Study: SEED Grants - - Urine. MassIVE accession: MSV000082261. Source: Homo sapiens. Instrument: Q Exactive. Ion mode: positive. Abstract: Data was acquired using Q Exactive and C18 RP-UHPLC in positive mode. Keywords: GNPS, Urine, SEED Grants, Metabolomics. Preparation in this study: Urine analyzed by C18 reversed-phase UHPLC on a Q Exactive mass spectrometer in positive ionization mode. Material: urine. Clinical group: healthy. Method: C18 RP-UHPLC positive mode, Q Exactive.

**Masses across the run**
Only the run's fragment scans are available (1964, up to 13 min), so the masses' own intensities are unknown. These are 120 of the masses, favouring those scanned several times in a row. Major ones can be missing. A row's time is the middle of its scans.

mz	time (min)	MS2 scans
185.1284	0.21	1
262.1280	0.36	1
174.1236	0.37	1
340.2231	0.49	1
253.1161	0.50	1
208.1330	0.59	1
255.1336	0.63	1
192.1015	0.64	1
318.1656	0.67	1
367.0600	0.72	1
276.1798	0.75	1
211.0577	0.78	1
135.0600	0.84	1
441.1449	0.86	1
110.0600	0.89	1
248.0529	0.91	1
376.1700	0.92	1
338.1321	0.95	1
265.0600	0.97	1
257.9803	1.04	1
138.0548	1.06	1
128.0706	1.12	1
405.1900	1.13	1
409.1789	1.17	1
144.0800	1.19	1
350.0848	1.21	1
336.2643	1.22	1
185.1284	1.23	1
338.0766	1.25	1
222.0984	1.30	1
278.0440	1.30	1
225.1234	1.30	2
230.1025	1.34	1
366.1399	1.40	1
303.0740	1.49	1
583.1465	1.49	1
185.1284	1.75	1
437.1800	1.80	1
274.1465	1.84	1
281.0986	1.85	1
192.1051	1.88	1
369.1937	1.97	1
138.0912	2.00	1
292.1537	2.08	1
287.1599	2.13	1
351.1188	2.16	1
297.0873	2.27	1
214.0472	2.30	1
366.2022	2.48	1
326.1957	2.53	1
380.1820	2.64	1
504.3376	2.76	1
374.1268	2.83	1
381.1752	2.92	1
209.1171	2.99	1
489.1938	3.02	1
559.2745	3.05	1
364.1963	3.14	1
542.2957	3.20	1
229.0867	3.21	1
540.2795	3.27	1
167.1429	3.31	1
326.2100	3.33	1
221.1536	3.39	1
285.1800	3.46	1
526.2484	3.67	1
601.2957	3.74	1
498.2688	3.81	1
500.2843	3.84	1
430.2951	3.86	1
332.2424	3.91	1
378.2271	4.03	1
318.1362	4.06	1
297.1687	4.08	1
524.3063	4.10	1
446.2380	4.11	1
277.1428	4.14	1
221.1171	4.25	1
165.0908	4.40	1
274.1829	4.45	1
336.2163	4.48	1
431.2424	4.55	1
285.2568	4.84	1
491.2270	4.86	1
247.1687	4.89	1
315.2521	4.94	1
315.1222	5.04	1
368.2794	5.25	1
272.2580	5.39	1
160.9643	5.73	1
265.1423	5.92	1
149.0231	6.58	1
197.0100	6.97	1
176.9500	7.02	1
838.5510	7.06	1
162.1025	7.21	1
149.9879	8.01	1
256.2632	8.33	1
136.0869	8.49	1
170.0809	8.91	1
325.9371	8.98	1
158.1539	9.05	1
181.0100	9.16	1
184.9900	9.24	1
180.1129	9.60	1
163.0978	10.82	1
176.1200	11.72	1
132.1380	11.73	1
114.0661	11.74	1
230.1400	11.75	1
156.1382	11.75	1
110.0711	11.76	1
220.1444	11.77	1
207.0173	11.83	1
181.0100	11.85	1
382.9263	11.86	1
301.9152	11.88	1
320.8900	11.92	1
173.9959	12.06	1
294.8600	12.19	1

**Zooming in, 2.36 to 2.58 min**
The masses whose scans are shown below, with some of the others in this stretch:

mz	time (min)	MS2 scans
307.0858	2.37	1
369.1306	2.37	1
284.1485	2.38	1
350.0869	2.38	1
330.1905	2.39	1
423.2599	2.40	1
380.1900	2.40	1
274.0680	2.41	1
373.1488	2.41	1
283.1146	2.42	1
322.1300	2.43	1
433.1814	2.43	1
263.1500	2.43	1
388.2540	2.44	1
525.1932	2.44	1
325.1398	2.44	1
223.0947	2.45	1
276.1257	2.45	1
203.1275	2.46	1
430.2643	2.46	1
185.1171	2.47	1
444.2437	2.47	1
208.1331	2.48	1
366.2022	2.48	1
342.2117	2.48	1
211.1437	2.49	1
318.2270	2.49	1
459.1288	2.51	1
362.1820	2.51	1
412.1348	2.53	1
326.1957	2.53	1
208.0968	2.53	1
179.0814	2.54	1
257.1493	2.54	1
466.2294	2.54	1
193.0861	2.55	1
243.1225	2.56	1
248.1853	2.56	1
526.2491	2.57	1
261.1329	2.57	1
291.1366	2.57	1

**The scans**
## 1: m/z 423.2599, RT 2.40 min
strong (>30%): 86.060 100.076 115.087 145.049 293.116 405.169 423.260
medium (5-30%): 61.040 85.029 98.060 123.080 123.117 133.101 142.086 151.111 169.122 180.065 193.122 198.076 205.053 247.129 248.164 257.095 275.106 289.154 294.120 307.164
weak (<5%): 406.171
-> Best ion formula, uncertain: C21H35N4O5+. The call may need more than this one scan.
Peaks: 85.029: C4H5O2+ | 86.060: C4H8NO+ | 98.060: C5H8NO+ | 100.076: C5H10NO+ | 115.087: C5H11N2O+ | 123.080: C8H11O+ | 123.117: C9H15+ | 133.101: C10H13+ | 142.086: C7H12NO2+ | 145.049: C6H9O4+ | 151.111: C10H15O+ | 169.122: C10H17O2+ | 180.065: C9H10NO3+ | 193.122: C12H17O2+ | 198.076: C9H12NO4+ | 247.129: C10H19N2O5+ | 248.164: C15H22NO2+ | 289.154: C16H21N2O3+ | 307.164: C16H23N2O4+ | 423.260: C21H35N4O5+ (precursor)

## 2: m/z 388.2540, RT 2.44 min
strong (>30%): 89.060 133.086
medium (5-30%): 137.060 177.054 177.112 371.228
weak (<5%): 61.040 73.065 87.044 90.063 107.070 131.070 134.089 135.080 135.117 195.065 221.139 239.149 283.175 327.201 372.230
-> Likely Octaethylene glycol, OCCOCCOCCOCCOCCOCCOCCOCCO (C16H34O9, [M+NH4]+).
Chance of each structure for C16H34O9 [M+NH4]+: 89% Octaethylene glycol, OCCOCCOCCOCCOCCOCCOCCOCCO | 11% not listed
Peaks: 89.060: C4H9O2+ | 133.086: C6H13O3+ | 137.060: C8H9O2+ | 177.054: C10H9O3+ | 177.112: C8H17O4+ | 371.228: C16H35O9+

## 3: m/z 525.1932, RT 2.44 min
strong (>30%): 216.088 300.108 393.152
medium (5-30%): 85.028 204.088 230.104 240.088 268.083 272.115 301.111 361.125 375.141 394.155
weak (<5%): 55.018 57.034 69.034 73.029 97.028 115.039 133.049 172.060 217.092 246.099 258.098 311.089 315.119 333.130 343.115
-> [M+H]+ of C21H28N6O10; best candidate, uncertain: COC(=O)NC(C(=O)OC)C(O)Cc1c(C)nc2n(C)c3c(ncn3C3OC(CO)C(O)C3O)c(=O)n12.
Chance of each structure for C21H28N6O10 [M+H]+: 59% COC(=O)NC(C(=O)OC)C(O)Cc1c(C)nc2n(C)c3c(ncn3C3OC(CO)C(O)C3O)c(=O)n12 | 41% not listed
Peaks: 57.034: C3H5O+ | 85.028: C4H5O2+ | 115.039: C5H7O3+ | 133.049: C5H9O4+ | 204.088: C9H10N5O+ | 216.088: C10H10N5O+ | 230.104: C11H12N5O+ | 240.088: C12H10N5O+ | 246.099: C11H12N5O2+ | 272.115: C13H14N5O2+ | 393.152: C16H21N6O6+

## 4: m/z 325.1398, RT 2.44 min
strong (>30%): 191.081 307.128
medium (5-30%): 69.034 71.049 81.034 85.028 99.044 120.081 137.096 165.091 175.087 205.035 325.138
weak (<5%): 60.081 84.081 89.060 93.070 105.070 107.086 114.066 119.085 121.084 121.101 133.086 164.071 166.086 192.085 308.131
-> Likely Quinoxalinedione + 2Methyl +, Cc1cc2[nH]c(=O)c(=O)n(CC(O)C(O)C(O)CO)c2cc1C (C15H20N2O6, [M+H]+). Likely class: Diazanaphthalenes.
Chance of each structure for C15H20N2O6 [M+H]+: 80% Quinoxalinedione + 2Methyl +, Cc1cc2[nH]c(=O)c(=O)n(CC(O)C(O)C(O)CO)c2cc1C | 20% not listed
Peaks: 69.034: C4H5O+ | 71.049: C4H7O+ | 81.034: C5H5O+ | 85.028: C4H5O2+ | 99.044: C5H7O2+ | 120.081: C8H10N+ | 137.096: C9H13O+ | 165.091: C10H13O2+ | 175.087: C10H11N2O+ | 191.081: C10H11N2O2+ | 307.128: C15H19N2O5+ | 325.138: C15H21N2O6+ (precursor)

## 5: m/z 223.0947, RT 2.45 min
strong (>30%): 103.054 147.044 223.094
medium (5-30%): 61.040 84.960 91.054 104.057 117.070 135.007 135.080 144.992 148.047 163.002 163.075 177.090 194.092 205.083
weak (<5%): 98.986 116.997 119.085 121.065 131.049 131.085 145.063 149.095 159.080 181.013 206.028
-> Best ion formula, uncertain: C10H16NaO4+. This ion alone may not settle the call.

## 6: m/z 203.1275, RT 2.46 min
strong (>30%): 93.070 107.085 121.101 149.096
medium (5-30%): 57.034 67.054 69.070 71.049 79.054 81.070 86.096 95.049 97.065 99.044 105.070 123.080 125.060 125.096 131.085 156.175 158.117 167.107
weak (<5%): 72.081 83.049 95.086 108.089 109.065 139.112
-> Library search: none. No confident formula. Neutral losses: 2 H2O to 167.107, 3 H2O to 149.096. Fragments with one fitting formula: 158.117 C8H16NO2+, 125.096 C8H13O+, 99.044 C5H7O2+, 97.065 C6H9O+, 86.096 C5H12N+, 81.070 C6H9+, 71.049 C4H7O+, 69.070 C5H9+, 67.054 C5H7+, 57.034 C3H5O+.

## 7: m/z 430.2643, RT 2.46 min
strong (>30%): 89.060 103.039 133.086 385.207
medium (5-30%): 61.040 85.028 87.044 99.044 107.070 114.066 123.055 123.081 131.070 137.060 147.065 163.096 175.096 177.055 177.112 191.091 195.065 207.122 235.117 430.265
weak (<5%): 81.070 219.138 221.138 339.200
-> C18H40NO10+; most likely C18H36O10 as [M+NH4]+. No structure assigned.
Chance of each structure for C18H36O10 [M+NH4]+: 35% CCOC(=O)COCCOCCOCCOCCOCCOCCOCCO | 13% COC(=O)CCOCCOCCOCCOCCOCCOCCOCCO | 52% not listed
Peaks: 85.028: C4H5O2+ | 87.044: C4H7O2+ | 89.060: C4H9O2+ | 99.044: C5H7O2+ | 103.039: C4H7O3+ | 107.070: C4H11O3+ | 123.081: C8H11O+ | 131.070: C6H11O3+ | 133.086: C6H13O3+ | 137.060: C8H9O2+ | 147.065: C6H11O4+ | 163.096: C7H15O4+ | 175.096: C8H15O4+ | 177.055: C10H9O3+ | 177.112: C8H17O4+ | 191.091: C8H15O5+ | 195.065: C10H11O4+ | 207.122: C9H19O5+ | 221.138: C10H21O5+ | 235.117: C10H19O6+ | 385.207: C16H33O10+ | 430.265: C18H40NO10+ (precursor)

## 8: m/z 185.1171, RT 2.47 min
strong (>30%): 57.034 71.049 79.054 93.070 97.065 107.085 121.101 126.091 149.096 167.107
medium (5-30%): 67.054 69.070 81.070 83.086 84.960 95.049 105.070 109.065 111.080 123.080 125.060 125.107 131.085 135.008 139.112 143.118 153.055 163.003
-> C10H17O3+; most likely C10H16O3 as [M+H]+. No structure assigned.
Peaks: 57.034: C3H5O+ | 67.054: C5H7+ | 69.070: C5H9+ | 71.049: C4H7O+ | 79.054: C6H7+ | 81.070: C6H9+ | 83.086: C6H11+ | 93.070: C7H9+ | 95.049: C6H7O+ | 97.065: C6H9O+ | 105.070: C8H9+ | 107.085: C8H11+ | 109.065: C7H9O+ | 111.080: C7H11O+ | 121.101: C9H13+ | 123.080: C8H11O+ | 125.060: C7H9O2+ | 131.085: C10H11+ | 139.112: C9H15O+ | 149.096: C10H13O+ | 167.107: C10H15O2+

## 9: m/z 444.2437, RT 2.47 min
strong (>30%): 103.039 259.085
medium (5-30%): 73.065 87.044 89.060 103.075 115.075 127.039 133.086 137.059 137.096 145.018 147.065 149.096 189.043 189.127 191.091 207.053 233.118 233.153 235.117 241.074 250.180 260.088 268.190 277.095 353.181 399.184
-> Best ion formula, uncertain: C18H38NO11+.
Peaks: 73.065: C4H9O+ | 87.044: C4H7O2+ | 89.060: C4H9O2+ | 103.039: C4H7O3+ | 103.075: C5H11O2+ | 115.075: C6H11O2+ | 127.039: C6H7O3+ | 133.086: C6H13O3+ | 137.059: C8H9O2+ | 137.096: C9H13O+ | 147.065: C6H11O4+ | 149.096: C10H13O+ | 189.127: C13H17O+ | 191.091: C8H15O5+ | 233.118: C14H17O3+ | 233.153: C15H21O2+ | 235.117: C10H19O6+ | 250.180: C15H24NO2+ | 268.190: C15H26NO3+ | 353.181: C15H29O9+

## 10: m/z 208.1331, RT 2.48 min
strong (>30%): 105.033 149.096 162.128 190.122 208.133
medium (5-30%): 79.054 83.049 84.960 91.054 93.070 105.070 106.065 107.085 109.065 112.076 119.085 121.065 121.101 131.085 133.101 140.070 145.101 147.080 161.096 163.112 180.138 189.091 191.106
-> Ion formula C12H18NO2+; adduct and structure open.
Peaks: 79.054: C6H7+ | 83.049: C5H7O+ | 91.054: C7H7+ | 93.070: C7H9+ | 105.033: C7H5O+ | 105.070: C8H9+ | 106.065: C7H8N+ | 107.085: C8H11+ | 109.065: C7H9O+ | 112.076: C6H10NO+ | 119.085: C9H11+ | 121.065: C8H9O+ | 121.101: C9H13+ | 131.085: C10H11+ | 133.101: C10H13+ | 140.070: C7H10NO2+ | 145.101: C11H13+ | 147.080: C10H11O+ | 149.096: C10H13O+ | 161.096: C11H13O+ | 162.128: C11H16N+ | 163.112: C11H15O+ | 180.138: C11H18NO+ | 190.122: C12H16NO+ | 191.106: C12H15O2+ | 208.133: C12H18NO2+ (precursor)

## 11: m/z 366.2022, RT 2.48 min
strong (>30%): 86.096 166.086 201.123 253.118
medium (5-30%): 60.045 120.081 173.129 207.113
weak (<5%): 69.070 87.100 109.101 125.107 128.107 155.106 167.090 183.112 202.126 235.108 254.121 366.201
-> C18H28N3O5+; most likely C18H27N3O5 as [M+H]+. No structure assigned.
Chance of each structure for C18H27N3O5 [M+H]+: 50% Ile-Ser-Phe, CCC(C)C(N)C(=O)NC(CO)C(=O)NC(Cc1ccccc1)C(=O)O | 12% Leu-Ser-Phe, CC(C)CC(N)C(=O)NC(CO)C(=O)NC(Cc1ccccc1)C(=O)O | 38% not listed
Peaks: 60.045: C2H6NO+ | 69.070: C5H9+ | 86.096: C5H12N+ | 120.081: C8H10N+ | 166.086: C9H12NO2+ | 173.129: C8H17N2O2+ | 201.123: C9H17N2O3+ | 207.113: C11H15N2O2+ | 253.118: C12H17N2O4+ | 366.201: C18H28N3O5+ (precursor)

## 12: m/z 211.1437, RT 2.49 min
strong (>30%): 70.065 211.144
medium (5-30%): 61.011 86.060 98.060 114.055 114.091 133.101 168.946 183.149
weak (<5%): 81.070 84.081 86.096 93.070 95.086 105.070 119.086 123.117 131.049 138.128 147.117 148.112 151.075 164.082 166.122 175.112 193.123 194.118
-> Likely Cyclo(proline-leucine), CC(C)CC1NC(=O)C2CCCN2C1=O or a close isomer (C11H18N2O2, [M+H]+).
Peaks: 70.065: C4H8N+ | 84.081: C5H10N+ | 86.060: C4H8NO+ | 86.096: C5H12N+ | 98.060: C5H8NO+ | 114.055: C5H8NO2+ | 114.091: C6H12NO+ | 123.117: C9H15+ | 133.101: C10H13+ | 138.128: C9H16N+ | 166.122: C10H16NO+ | 183.149: C10H19N2O+ | 211.144: C11H19N2O2+ (precursor)

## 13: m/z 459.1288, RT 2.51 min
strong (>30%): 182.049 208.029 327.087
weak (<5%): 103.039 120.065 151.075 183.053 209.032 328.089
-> Likely CSc1nc(NC(=O)NC(C(=O)O)C(C)O)c2ncn(C3OC(CO)C(O)C3O)c2n1 (C16H22N6O8S, [M+H]+).
Chance of each structure for C16H22N6O8S [M+H]+: 74% CSc1nc(NC(=O)NC(C(=O)O)C(C)O)c2ncn(C3OC(CO)C(O)C3O)c2n1 | 26% not listed
Peaks: 182.049: C6H8N5S+ | 208.029: C7H6N5OS+ | 327.087: C11H15N6O4S+

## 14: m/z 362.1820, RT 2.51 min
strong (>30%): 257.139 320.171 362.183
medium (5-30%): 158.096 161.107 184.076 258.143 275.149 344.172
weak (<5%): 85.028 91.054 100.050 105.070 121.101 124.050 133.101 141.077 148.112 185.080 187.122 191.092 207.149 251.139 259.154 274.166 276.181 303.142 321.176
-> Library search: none. Candidate ion formulas, none certain: C17H24N5O4+ 0.86. The first would be C17H23N5O4 as [M+H]+. If C17H24N5O4+: fragments: 344.172 C17H22N5O3+, 320.171 C15H22N5O3+, 275.149 C14H19N4O2+, 257.139 C14H17N4O+, 184.076 C12H10NO+, 161.107 C10H13N2+, 158.096 C11H12N+. Neutral losses: C2H2O to 320.171.

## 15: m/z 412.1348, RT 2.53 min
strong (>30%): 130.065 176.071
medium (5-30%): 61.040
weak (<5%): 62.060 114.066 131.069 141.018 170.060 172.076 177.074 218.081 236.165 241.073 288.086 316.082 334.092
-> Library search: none. Candidate ion formulas, none certain: C17H22N3O9+ 0.89. The first would be C17H21N3O9 as [M+H]+. If C17H22N3O9+: assigned product ions: 176.071 C10H10NO2+, 130.065 C9H8N+.

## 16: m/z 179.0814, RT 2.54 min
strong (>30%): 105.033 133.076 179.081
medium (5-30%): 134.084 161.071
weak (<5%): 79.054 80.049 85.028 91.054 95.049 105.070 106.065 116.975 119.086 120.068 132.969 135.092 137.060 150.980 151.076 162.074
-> Ion formula C9H11N2O2+; adduct and structure open.
Peaks: 105.033: C7H5O+ | 133.076: C8H9N2+ | 134.084: C8H10N2+• | 135.092: C8H11N2+ | 161.071: C9H9N2O+ | 179.081: C9H11N2O2+ (precursor)

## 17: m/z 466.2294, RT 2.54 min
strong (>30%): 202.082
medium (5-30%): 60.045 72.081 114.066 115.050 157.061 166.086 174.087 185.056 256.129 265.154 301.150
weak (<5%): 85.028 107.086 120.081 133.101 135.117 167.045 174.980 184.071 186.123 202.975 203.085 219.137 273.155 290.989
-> C21H32N5O7+; most likely C21H31N5O7 as [M+H]+. No structure assigned.
Chance of each structure for C21H31N5O7 [M+H]+: 22% CC(C)C(NC(=O)C(CC(N)=O)NC(=O)C(N)CO)C(=O)NC(Cc1ccccc1)C(=O)O (in silico) | 78% not listed
Peaks: 60.045: C2H6NO+ | 72.081: C4H10N+ | 114.066: C4H8N3O+ | 115.050: C4H7N2O2+ | 120.081: C8H10N+ | 157.061: C6H9N2O3+ | 166.086: C9H12NO2+ | 167.045: C7H7N2O3+ | 174.087: C6H12N3O3+ | 185.056: C7H9N2O4+ | 202.082: C7H12N3O4+ | 256.129: C11H18N3O4+ | 265.154: C14H21N2O3+ | 273.155: C11H21N4O4+ | 301.150: C12H21N4O5+

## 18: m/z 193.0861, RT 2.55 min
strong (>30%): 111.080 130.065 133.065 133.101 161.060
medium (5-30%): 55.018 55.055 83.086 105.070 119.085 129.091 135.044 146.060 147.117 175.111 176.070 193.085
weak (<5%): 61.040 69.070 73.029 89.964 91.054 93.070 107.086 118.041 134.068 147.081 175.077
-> Ion formula C11H13O3+; adduct and structure open.
Peaks: 55.018: C3H3O+ | 55.055: C4H7+ | 91.054: C7H7+ | 105.070: C8H9+ | 107.086: C8H11+ | 111.080: C7H11O+ | 119.085: C9H11+ | 133.065: C9H9O+ | 135.044: C8H7O2+ | 161.060: C10H9O2+ | 193.085: C11H13O3+ (precursor)

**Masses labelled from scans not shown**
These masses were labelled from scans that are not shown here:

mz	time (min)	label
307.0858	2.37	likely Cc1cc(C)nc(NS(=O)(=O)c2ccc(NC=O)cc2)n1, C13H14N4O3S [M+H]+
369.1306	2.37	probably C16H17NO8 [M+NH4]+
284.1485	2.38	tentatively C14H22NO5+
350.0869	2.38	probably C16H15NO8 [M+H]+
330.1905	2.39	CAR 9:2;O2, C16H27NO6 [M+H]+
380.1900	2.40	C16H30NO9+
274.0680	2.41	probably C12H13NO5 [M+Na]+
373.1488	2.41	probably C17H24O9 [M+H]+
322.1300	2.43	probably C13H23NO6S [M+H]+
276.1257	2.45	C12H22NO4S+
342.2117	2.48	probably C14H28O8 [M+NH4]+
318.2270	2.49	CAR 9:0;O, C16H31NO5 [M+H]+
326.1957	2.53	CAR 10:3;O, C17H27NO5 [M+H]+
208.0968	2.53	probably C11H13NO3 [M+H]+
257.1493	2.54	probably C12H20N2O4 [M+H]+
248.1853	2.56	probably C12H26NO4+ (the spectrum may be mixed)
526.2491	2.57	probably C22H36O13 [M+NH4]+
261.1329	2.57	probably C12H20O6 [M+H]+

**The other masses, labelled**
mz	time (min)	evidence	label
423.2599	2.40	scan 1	tentatively C21H35N4O5+
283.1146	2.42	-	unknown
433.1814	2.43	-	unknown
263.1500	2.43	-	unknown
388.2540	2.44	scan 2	likely Octaethylene glycol, C16H34O9 [M+NH4]+, usually a lab contaminant
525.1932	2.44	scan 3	tentatively COC(=O)NC(C(=O)OC)C(O)Cc1c(C)nc2n(C)c3c(ncn3C3OC(CO)C(O)C3O)c(=O)n12, C21H28N6O10 [M+H]+
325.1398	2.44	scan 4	likely Quinoxalinedione + 2Methyl +, C15H20N2O6 [M+H]+
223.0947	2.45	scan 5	tentatively C10H16NaO4+
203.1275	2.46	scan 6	unknown
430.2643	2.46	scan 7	probably C18H36O10 [M+NH4]+
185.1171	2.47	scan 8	probably C10H16O3 [M+H]+
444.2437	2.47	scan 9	tentatively C18H38NO11+
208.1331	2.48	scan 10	C12H18NO2+
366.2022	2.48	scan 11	probably C18H27N3O5 [M+H]+
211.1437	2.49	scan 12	likely Cyclo(proline-leucine) or an isomer, C11H18N2O2 [M+H]+
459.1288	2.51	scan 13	likely CSc1nc(NC(=O)NC(C(=O)O)C(C)O)c2ncn(C3OC(CO)C(O)C3O)c2n1, C16H22N6O8S [M+H]+
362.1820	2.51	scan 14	unknown
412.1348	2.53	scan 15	unknown
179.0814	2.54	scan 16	C9H11N2O2+
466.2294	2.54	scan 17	probably C21H31N5O7 [M+H]+
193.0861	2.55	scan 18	C11H13O3+
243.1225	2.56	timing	probably [M+H-H2O]+ of the molecule that gives 261.1329 (C12H20O6)
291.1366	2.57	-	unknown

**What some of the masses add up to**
- At 2.57 min, 2 masses probably come from one molecule, C12H20O6: 261.1329 [M+H]+ and 243.1225 [M+H-H2O]+.